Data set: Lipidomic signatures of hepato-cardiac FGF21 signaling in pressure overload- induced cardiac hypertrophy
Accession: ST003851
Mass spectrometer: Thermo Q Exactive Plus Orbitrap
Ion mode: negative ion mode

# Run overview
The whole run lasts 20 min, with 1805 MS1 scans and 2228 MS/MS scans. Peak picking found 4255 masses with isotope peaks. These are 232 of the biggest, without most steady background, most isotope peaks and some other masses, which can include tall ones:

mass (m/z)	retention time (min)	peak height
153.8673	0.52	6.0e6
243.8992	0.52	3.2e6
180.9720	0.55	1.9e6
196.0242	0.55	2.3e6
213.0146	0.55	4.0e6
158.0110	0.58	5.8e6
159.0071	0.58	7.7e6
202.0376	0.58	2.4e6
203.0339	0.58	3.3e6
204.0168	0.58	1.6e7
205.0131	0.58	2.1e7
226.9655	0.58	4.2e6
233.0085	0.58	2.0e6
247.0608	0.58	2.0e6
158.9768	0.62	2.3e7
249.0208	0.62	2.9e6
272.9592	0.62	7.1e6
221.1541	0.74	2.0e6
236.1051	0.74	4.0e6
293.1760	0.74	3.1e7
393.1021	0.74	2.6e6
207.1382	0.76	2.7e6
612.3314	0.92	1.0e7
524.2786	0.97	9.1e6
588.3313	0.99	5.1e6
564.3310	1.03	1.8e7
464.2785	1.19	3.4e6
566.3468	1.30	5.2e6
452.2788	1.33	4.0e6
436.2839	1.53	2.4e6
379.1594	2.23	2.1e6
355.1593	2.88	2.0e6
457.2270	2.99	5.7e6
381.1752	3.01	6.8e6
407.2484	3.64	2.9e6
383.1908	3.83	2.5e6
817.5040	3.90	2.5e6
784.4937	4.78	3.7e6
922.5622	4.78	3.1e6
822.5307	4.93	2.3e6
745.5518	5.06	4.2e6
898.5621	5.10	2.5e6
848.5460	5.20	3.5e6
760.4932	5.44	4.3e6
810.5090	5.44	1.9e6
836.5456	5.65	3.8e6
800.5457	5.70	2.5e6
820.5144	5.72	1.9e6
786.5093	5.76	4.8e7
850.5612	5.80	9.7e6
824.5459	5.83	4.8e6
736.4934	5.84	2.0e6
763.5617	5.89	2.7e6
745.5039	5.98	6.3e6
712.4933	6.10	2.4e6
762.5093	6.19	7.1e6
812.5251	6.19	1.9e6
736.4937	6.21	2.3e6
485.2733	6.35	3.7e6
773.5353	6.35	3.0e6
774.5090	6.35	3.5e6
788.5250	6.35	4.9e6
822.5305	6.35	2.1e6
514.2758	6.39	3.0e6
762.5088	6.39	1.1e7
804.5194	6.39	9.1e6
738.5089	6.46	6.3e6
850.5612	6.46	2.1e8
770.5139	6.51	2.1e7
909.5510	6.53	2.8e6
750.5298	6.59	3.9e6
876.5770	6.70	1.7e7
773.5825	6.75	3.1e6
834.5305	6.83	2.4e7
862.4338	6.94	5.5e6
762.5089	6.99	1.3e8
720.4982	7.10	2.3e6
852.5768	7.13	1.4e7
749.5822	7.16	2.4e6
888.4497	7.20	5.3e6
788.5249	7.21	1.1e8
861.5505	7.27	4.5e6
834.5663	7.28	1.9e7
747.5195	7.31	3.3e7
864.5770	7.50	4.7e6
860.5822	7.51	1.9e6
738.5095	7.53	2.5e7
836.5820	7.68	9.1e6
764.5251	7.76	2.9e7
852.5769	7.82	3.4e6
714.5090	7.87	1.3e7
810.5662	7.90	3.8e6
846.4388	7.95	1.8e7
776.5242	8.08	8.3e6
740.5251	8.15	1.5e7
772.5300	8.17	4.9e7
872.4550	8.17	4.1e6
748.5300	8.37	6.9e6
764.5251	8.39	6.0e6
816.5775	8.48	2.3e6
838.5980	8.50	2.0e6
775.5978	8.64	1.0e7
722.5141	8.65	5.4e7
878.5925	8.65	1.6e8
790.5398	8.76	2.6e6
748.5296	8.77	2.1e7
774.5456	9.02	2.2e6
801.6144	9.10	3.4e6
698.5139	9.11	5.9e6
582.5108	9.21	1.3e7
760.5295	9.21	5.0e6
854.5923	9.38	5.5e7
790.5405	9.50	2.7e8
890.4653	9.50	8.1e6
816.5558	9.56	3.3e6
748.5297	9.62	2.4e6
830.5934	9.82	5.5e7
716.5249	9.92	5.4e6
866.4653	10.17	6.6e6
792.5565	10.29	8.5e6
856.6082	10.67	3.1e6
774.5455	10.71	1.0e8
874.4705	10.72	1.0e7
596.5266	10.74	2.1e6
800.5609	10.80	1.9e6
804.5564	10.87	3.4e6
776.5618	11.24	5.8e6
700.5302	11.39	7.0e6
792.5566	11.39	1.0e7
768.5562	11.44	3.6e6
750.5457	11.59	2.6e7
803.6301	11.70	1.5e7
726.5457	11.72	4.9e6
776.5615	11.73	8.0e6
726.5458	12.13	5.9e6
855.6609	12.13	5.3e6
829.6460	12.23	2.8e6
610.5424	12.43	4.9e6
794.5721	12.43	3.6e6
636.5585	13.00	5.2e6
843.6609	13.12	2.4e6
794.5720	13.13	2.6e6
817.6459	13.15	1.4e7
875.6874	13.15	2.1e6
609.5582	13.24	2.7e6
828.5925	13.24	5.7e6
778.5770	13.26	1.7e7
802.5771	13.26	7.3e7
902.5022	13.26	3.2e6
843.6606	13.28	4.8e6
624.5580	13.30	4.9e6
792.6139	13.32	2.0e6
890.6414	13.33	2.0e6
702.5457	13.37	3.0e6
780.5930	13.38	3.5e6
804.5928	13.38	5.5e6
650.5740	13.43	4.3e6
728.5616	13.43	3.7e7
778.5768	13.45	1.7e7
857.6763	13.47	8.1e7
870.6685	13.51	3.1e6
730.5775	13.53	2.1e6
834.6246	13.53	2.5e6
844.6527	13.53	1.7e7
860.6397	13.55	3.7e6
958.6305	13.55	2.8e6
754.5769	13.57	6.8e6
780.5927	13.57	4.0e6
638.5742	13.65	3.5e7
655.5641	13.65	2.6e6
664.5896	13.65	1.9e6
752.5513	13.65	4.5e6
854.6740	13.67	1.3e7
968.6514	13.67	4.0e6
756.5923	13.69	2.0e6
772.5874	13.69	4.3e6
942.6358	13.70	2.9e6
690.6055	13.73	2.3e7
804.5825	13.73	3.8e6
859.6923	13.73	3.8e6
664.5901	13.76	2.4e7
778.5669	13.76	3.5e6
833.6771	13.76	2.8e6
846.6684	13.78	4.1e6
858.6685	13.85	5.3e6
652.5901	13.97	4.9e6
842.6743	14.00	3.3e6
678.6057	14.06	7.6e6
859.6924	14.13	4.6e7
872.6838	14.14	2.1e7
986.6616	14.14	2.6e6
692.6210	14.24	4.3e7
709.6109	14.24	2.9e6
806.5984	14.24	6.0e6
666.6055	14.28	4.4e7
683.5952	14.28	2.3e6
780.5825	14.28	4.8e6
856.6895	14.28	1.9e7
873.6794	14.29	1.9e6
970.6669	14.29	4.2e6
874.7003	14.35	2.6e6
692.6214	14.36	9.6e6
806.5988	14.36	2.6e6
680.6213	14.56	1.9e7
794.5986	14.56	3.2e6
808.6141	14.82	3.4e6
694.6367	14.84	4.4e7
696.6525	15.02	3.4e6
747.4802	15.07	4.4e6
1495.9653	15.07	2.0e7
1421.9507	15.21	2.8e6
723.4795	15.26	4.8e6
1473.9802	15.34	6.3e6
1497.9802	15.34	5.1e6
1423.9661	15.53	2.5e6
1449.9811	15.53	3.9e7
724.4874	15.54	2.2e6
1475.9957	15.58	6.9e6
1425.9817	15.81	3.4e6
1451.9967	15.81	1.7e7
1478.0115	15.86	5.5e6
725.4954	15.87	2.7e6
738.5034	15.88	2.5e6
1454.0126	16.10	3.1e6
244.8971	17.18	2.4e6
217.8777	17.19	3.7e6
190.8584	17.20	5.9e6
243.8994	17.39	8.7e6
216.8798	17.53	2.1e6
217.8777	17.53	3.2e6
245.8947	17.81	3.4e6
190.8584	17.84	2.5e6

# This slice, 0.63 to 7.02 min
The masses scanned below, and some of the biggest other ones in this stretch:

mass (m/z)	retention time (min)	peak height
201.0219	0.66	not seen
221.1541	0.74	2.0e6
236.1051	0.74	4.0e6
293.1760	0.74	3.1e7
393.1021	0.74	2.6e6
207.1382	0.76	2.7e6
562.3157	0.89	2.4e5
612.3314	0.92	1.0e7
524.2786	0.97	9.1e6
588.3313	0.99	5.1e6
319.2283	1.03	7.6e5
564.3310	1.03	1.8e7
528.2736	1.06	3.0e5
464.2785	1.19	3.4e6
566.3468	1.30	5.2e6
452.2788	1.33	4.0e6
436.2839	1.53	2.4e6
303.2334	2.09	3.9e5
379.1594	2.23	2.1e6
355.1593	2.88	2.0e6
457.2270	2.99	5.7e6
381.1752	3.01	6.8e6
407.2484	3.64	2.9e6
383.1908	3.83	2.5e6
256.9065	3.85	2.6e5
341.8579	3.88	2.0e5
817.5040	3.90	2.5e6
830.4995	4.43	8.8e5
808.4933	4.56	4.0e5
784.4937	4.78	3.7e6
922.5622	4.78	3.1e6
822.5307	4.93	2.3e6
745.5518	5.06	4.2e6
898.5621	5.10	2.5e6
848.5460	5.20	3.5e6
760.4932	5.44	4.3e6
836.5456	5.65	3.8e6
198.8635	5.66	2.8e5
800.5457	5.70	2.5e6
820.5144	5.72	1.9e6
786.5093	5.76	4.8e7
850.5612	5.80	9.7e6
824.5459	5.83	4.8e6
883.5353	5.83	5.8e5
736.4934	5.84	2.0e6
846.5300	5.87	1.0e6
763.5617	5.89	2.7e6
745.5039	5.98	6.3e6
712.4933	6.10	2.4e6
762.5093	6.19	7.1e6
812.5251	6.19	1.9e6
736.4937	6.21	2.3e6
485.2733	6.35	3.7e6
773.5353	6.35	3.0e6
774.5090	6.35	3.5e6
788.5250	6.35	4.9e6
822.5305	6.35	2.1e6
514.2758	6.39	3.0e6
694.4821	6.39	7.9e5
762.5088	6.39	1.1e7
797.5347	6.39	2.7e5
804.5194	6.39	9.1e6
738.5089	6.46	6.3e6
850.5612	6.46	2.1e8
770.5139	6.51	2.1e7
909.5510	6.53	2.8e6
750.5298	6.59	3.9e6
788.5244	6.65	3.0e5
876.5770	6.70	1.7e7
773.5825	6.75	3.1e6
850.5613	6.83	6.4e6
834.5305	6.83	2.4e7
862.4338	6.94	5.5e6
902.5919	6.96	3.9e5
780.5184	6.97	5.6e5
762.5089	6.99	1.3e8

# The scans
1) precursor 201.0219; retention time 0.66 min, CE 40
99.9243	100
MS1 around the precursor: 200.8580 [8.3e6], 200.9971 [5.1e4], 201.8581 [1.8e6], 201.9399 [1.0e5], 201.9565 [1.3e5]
Likely inorganic or metal-containing ion. Confidence 0.80.

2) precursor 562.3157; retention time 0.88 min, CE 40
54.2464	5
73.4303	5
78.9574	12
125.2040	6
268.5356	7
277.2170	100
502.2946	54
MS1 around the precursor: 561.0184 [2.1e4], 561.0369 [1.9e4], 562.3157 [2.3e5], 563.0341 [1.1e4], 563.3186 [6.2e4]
Likely formula C26H48NO7P ([M+HCOO]-, ion C27H49NO9P-). Confidence 0.94. Likely class: Glycerophospholipids.

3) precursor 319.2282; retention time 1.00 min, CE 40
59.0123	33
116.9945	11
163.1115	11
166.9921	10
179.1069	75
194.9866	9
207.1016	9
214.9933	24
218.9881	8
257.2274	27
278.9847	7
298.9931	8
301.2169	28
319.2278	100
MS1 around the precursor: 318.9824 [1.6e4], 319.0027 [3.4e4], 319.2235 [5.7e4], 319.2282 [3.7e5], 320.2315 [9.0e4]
Losses from the precursor: H2O to 301.2169. Likely the lipid FA 20:4;O (C20H32O3, [M-H]-). Confidence 0.76.

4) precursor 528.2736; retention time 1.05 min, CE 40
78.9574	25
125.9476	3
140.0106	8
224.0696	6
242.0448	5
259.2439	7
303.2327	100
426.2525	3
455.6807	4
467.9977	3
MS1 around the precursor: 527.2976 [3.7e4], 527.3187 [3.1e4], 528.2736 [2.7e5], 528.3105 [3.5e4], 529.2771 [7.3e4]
Likely formula C26H44NO8P ([M-H]-, ion C26H43NO8P-). Confidence 0.85. Likely class: Glycerophospholipids.
Candidates for C26H44NO8P [M-H]-, with the chance of each:
0.12 CCCCCC=CCC=CCC=CCC=CCCCC(=O)OC(COC=O)COP(=O)(O)OCCN (in silico)
0.06 CCCCCC=CCC=CCC=CCC=CCCCC(=O)OCC(COP(=O)(O)OCCN)OC=O (in silico)
0.82 something else

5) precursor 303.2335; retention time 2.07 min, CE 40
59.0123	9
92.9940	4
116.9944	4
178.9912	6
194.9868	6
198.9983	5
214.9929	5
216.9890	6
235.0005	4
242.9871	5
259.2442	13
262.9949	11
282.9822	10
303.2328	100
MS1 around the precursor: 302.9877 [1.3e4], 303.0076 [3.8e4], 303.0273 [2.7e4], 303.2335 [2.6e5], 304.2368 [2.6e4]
Ion formula C20H31O2-; adduct and structure open.

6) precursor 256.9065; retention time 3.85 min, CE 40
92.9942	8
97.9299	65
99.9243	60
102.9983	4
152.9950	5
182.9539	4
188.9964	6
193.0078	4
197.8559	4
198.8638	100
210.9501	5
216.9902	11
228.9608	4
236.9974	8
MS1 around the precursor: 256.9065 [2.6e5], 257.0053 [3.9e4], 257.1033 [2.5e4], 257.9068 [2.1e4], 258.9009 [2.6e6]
Likely inorganic or metal-containing ion. Confidence 0.80.

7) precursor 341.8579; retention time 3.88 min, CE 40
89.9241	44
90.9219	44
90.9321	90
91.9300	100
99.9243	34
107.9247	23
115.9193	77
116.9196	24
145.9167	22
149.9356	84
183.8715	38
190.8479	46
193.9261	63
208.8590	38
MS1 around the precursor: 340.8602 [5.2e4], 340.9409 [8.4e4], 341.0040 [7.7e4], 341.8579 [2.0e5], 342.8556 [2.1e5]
Likely inorganic or metal-containing ion. Confidence 0.80.

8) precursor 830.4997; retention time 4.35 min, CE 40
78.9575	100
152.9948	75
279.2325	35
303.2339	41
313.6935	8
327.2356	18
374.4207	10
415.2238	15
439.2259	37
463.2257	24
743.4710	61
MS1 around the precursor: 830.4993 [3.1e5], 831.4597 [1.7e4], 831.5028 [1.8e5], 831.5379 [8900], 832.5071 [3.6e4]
Ion formula C46H73NO10P-; adduct and structure open. Confidence 0.92. Likely class: Glycerophospholipids.

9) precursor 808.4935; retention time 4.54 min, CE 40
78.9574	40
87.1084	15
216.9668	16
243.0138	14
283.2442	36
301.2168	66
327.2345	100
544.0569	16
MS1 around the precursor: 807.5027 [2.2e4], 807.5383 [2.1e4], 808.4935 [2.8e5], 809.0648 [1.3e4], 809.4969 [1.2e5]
Ion formula C47H71NO8P-; adduct and structure open.

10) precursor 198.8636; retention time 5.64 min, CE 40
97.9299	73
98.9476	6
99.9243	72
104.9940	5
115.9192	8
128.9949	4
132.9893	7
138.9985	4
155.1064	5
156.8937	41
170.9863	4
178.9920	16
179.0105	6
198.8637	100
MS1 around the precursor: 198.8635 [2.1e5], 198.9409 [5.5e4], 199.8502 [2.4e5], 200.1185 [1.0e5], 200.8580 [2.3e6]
Likely inorganic or metal-containing ion. Confidence 0.80.

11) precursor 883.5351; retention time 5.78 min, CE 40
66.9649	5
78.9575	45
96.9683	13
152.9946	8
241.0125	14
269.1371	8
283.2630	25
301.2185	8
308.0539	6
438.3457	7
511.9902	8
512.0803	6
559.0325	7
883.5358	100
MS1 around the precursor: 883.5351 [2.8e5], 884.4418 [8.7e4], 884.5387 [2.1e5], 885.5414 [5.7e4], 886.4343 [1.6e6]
PI 18:0_20:5, C47H81O13P, [M-H]-; phosphatidylinositol by its class-specific fragments.

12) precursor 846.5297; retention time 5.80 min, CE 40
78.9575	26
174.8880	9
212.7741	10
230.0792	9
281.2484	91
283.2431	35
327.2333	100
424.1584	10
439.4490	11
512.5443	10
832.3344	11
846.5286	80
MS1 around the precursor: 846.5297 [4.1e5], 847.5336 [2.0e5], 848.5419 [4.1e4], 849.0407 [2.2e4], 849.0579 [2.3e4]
Ion formula C45H78NNaO10P-; adduct and structure open. Another ion of the same compound would help confirm this. Confidence 0.93.

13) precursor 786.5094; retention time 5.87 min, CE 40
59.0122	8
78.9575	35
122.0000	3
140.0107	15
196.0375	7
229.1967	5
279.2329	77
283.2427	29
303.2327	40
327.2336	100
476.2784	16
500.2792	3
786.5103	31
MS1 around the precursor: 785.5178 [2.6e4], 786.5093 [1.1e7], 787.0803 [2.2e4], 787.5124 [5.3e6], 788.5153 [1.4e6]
PE 40:8, C45H74NO8P, [M-H]-; phosphatidylethanolamine by its class-specific fragments. Only the total of carbons and double bonds is known.

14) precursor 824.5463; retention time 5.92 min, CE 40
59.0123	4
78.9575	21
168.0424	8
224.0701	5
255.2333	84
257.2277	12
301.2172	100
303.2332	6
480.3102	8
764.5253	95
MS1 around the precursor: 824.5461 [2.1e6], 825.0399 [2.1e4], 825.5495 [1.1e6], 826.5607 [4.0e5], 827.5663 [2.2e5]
The fragments point to phosphatidylcholine: PC 16:0_20:5, C44H78NO8P, [M+HCOO]-. Chain lengths come from the fragments; sn-positions and double-bond positions are open.

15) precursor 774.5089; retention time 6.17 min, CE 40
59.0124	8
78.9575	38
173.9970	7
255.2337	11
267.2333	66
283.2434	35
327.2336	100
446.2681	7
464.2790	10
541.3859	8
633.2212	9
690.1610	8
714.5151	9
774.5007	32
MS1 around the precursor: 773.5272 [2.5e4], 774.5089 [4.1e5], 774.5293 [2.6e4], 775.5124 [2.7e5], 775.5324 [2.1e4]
Ion formula probably C44H73NO8P-.

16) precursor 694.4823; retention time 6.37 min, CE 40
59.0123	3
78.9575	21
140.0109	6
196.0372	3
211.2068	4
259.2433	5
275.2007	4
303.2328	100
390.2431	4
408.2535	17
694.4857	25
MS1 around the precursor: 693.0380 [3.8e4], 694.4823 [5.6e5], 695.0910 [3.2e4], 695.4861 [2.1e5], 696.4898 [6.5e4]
Likely formula C39H70NO7P ([M-H]-, ion C39H69NO7P-). Confidence 0.98.

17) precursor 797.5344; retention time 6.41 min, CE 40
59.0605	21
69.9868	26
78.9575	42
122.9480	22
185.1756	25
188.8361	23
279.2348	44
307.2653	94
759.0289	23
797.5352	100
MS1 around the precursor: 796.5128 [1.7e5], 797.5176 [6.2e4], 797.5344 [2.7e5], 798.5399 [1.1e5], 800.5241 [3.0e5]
Ion formula probably C44H78O10P-.

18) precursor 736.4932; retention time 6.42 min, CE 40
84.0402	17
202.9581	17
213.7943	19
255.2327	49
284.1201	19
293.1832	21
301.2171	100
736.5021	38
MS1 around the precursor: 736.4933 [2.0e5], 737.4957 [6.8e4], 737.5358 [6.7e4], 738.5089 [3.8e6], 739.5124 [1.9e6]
Likely formula C41H72NO8P ([M-H]-, ion C41H71NO8P-). Confidence 0.92. Likely class: Glycerophospholipids.

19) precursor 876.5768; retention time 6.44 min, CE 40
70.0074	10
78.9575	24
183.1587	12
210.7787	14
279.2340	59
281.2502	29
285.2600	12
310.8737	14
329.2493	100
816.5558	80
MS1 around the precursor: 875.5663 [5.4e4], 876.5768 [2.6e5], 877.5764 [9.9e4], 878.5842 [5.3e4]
phosphatidylcholine; PC 18:2_22:5; C48H82NO8P; [M+HCOO]-. Double-bond positions are not determined.

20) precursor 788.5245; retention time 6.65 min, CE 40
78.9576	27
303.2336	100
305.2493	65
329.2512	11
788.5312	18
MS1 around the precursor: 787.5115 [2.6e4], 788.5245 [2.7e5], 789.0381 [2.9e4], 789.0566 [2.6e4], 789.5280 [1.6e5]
[M-H]- of PE 40:7, C45H76NO8P. Confidence 0.95.

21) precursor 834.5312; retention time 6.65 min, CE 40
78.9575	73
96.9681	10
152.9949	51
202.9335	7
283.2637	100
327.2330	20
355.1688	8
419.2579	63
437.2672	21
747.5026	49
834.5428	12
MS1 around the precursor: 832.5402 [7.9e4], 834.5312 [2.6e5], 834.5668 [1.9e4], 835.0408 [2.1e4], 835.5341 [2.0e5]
Ion formula C46H77NO10P-; adduct and structure open. Confidence 1.00. Likely class: Glycerophospholipids.

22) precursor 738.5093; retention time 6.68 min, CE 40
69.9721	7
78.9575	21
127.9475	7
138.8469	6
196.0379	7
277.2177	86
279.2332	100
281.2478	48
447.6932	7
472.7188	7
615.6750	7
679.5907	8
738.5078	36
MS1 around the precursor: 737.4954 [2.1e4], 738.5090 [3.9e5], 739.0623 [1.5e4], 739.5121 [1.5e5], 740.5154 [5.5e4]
Lipid: PE 36:4 (C41H74NO8P, [M-H]-). Only the total of carbons and double bonds is known.

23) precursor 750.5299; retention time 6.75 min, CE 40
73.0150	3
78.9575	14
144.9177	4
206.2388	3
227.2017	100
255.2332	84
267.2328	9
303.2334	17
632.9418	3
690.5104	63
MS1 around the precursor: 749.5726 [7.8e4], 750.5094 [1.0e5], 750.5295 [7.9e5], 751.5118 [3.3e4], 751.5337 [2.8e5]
PC 14:0_16:0, C38H76NO8P, [M+HCOO]-; phosphatidylcholine by its class-specific fragments. The spectrum gives chain length, not branching or attachment site.

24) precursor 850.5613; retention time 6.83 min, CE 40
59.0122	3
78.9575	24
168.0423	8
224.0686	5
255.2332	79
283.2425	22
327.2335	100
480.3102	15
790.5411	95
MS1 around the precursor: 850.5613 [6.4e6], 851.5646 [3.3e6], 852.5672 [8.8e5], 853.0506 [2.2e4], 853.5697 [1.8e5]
PC 16:0_22:6, C46H80NO8P, [M+HCOO]-; phosphatidylcholine by its class-specific fragments.

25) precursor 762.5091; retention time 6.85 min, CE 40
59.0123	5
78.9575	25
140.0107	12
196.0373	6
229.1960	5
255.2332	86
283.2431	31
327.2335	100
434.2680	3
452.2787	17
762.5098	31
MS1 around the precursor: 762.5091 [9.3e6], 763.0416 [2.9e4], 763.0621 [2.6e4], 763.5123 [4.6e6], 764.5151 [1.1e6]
[M-H]- of PE 16:0_22:6, C43H74NO8P (rule-based lipid annotation). Double-bond positions are not determined.

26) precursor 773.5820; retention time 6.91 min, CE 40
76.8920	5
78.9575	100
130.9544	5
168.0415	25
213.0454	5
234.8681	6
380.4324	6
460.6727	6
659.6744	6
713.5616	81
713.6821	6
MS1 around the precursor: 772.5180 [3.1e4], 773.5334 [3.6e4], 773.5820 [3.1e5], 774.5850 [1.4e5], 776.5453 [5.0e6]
[M+HCOO]- of SM 36:2;O2, C41H81N2O6P (rule-based lipid annotation). Only the total of carbons and double bonds is known.

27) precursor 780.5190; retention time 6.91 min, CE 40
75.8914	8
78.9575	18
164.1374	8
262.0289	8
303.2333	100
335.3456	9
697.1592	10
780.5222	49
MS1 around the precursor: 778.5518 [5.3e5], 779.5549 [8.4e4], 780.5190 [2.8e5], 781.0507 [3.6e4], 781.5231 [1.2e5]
Ion formula probably C43H75NO9P-. Confidence 0.61.

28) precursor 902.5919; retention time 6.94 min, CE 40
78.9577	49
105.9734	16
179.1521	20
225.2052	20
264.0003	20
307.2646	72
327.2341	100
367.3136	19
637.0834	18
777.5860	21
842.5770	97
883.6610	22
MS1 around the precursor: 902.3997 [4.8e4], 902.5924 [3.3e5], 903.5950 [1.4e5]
Ion formula C51H85NO10P-; adduct and structure open.

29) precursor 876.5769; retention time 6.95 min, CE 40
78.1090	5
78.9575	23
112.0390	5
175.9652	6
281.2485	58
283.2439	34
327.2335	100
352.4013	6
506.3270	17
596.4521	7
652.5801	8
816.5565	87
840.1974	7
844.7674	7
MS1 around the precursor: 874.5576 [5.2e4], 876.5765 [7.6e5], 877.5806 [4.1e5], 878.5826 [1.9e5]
Level 3: PC 18:1_22:6 | C48H82NO8P | [M+HCOO]-. Chain lengths come from the fragments; sn-positions and double-bond positions are open.

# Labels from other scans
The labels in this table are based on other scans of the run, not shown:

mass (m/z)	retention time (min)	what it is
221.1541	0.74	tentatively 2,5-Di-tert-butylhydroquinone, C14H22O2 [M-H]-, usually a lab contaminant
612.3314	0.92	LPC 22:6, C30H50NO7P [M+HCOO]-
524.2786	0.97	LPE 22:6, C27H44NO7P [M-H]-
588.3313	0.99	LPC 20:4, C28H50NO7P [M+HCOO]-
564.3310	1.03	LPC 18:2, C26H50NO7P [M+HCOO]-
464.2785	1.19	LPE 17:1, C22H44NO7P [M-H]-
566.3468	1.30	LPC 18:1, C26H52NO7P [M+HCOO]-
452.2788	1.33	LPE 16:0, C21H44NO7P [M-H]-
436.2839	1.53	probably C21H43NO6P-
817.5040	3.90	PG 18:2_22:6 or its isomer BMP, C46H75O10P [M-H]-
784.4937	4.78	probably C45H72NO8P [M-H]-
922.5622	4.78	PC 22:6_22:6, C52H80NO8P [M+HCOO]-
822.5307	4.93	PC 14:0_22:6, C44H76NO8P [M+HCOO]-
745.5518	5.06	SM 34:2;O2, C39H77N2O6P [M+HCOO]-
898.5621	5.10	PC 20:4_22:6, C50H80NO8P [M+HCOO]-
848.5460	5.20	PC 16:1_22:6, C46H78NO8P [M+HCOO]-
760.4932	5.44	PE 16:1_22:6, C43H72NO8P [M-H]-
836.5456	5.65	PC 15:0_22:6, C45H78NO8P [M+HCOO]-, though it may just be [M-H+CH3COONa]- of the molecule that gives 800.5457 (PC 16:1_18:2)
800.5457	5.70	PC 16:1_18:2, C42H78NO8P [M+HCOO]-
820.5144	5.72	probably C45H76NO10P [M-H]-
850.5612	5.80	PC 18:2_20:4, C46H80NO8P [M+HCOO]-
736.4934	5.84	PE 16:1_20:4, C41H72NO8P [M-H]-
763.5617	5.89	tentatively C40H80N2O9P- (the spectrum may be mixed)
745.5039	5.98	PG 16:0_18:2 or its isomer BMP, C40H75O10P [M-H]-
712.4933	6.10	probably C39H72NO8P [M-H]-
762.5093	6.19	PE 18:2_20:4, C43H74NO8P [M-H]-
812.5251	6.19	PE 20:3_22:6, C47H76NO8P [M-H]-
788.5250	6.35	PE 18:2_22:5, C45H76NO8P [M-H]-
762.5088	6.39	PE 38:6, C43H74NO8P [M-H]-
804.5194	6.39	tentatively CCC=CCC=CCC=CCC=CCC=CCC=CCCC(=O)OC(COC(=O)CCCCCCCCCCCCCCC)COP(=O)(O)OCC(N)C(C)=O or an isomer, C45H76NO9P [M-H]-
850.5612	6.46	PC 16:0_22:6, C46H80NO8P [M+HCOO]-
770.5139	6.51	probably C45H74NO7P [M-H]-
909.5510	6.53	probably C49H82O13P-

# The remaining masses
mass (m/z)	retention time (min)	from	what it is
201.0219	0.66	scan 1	probably an inorganic or metal-containing ion (not in the survey scan, so doubtful)
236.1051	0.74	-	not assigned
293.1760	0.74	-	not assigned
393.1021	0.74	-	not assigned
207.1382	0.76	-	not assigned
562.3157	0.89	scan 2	probably C26H48NO7P [M+HCOO]-
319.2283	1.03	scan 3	likely FA 20:4;O, C20H32O3 [M-H]-
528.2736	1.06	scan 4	probably C26H44NO8P [M-H]-
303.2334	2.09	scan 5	probably C20H31O2-
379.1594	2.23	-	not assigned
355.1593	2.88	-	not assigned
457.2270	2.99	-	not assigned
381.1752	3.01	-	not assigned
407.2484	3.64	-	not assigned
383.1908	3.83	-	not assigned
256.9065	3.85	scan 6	probably an inorganic or metal-containing ion
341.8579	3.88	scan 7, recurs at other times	probably an inorganic or metal-containing ion (perhaps background, or a peak's tail)
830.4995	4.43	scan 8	C46H73NO10P-
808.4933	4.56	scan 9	probably C47H71NO8P-
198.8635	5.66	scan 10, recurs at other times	probably an inorganic or metal-containing ion (perhaps background, or a peak's tail)
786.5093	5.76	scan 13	PE 40:8, C45H74NO8P [M-H]-
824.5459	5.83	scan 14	PC 16:0_20:5, C44H78NO8P [M+HCOO]-
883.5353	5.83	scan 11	PI 18:0_20:5, C47H81O13P [M-H]-
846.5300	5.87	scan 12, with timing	probably [M-H+HCOONa]- of the molecule that gives 824.5459 (PC 16:0_20:5)
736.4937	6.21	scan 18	probably C41H72NO8P [M-H]-
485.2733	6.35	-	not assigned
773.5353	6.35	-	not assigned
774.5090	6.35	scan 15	tentatively C44H73NO8P-
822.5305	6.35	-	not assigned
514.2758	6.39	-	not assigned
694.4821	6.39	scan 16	probably C39H70NO7P [M-H]-
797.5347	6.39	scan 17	tentatively C44H78O10P-
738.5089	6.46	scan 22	PE 36:4, C41H74NO8P [M-H]-
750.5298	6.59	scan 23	PC 14:0_16:0, C38H76NO8P [M+HCOO]-
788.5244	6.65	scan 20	PE 40:7, C45H76NO8P [M-H]-
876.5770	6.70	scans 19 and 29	PC 18:2_22:5, C48H82NO8P [M+HCOO]-
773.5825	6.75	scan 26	SM 36:2;O2, C41H81N2O6P [M+HCOO]-
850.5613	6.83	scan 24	PC 16:0_22:6, C46H80NO8P [M+HCOO]-
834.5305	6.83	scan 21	C46H77NO10P-
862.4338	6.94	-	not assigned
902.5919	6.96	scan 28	probably C51H85NO10P-
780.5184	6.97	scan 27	tentatively C43H75NO9P-
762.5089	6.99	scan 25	PE 16:0_22:6, C43H74NO8P [M-H]-

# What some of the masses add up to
- At 5.83 min, 2 masses probably come from one molecule, PC 16:0_20:5 (C44H78NO8P): 824.5459 [M+HCOO]- and 846.5300 [M-H+HCOONa]-.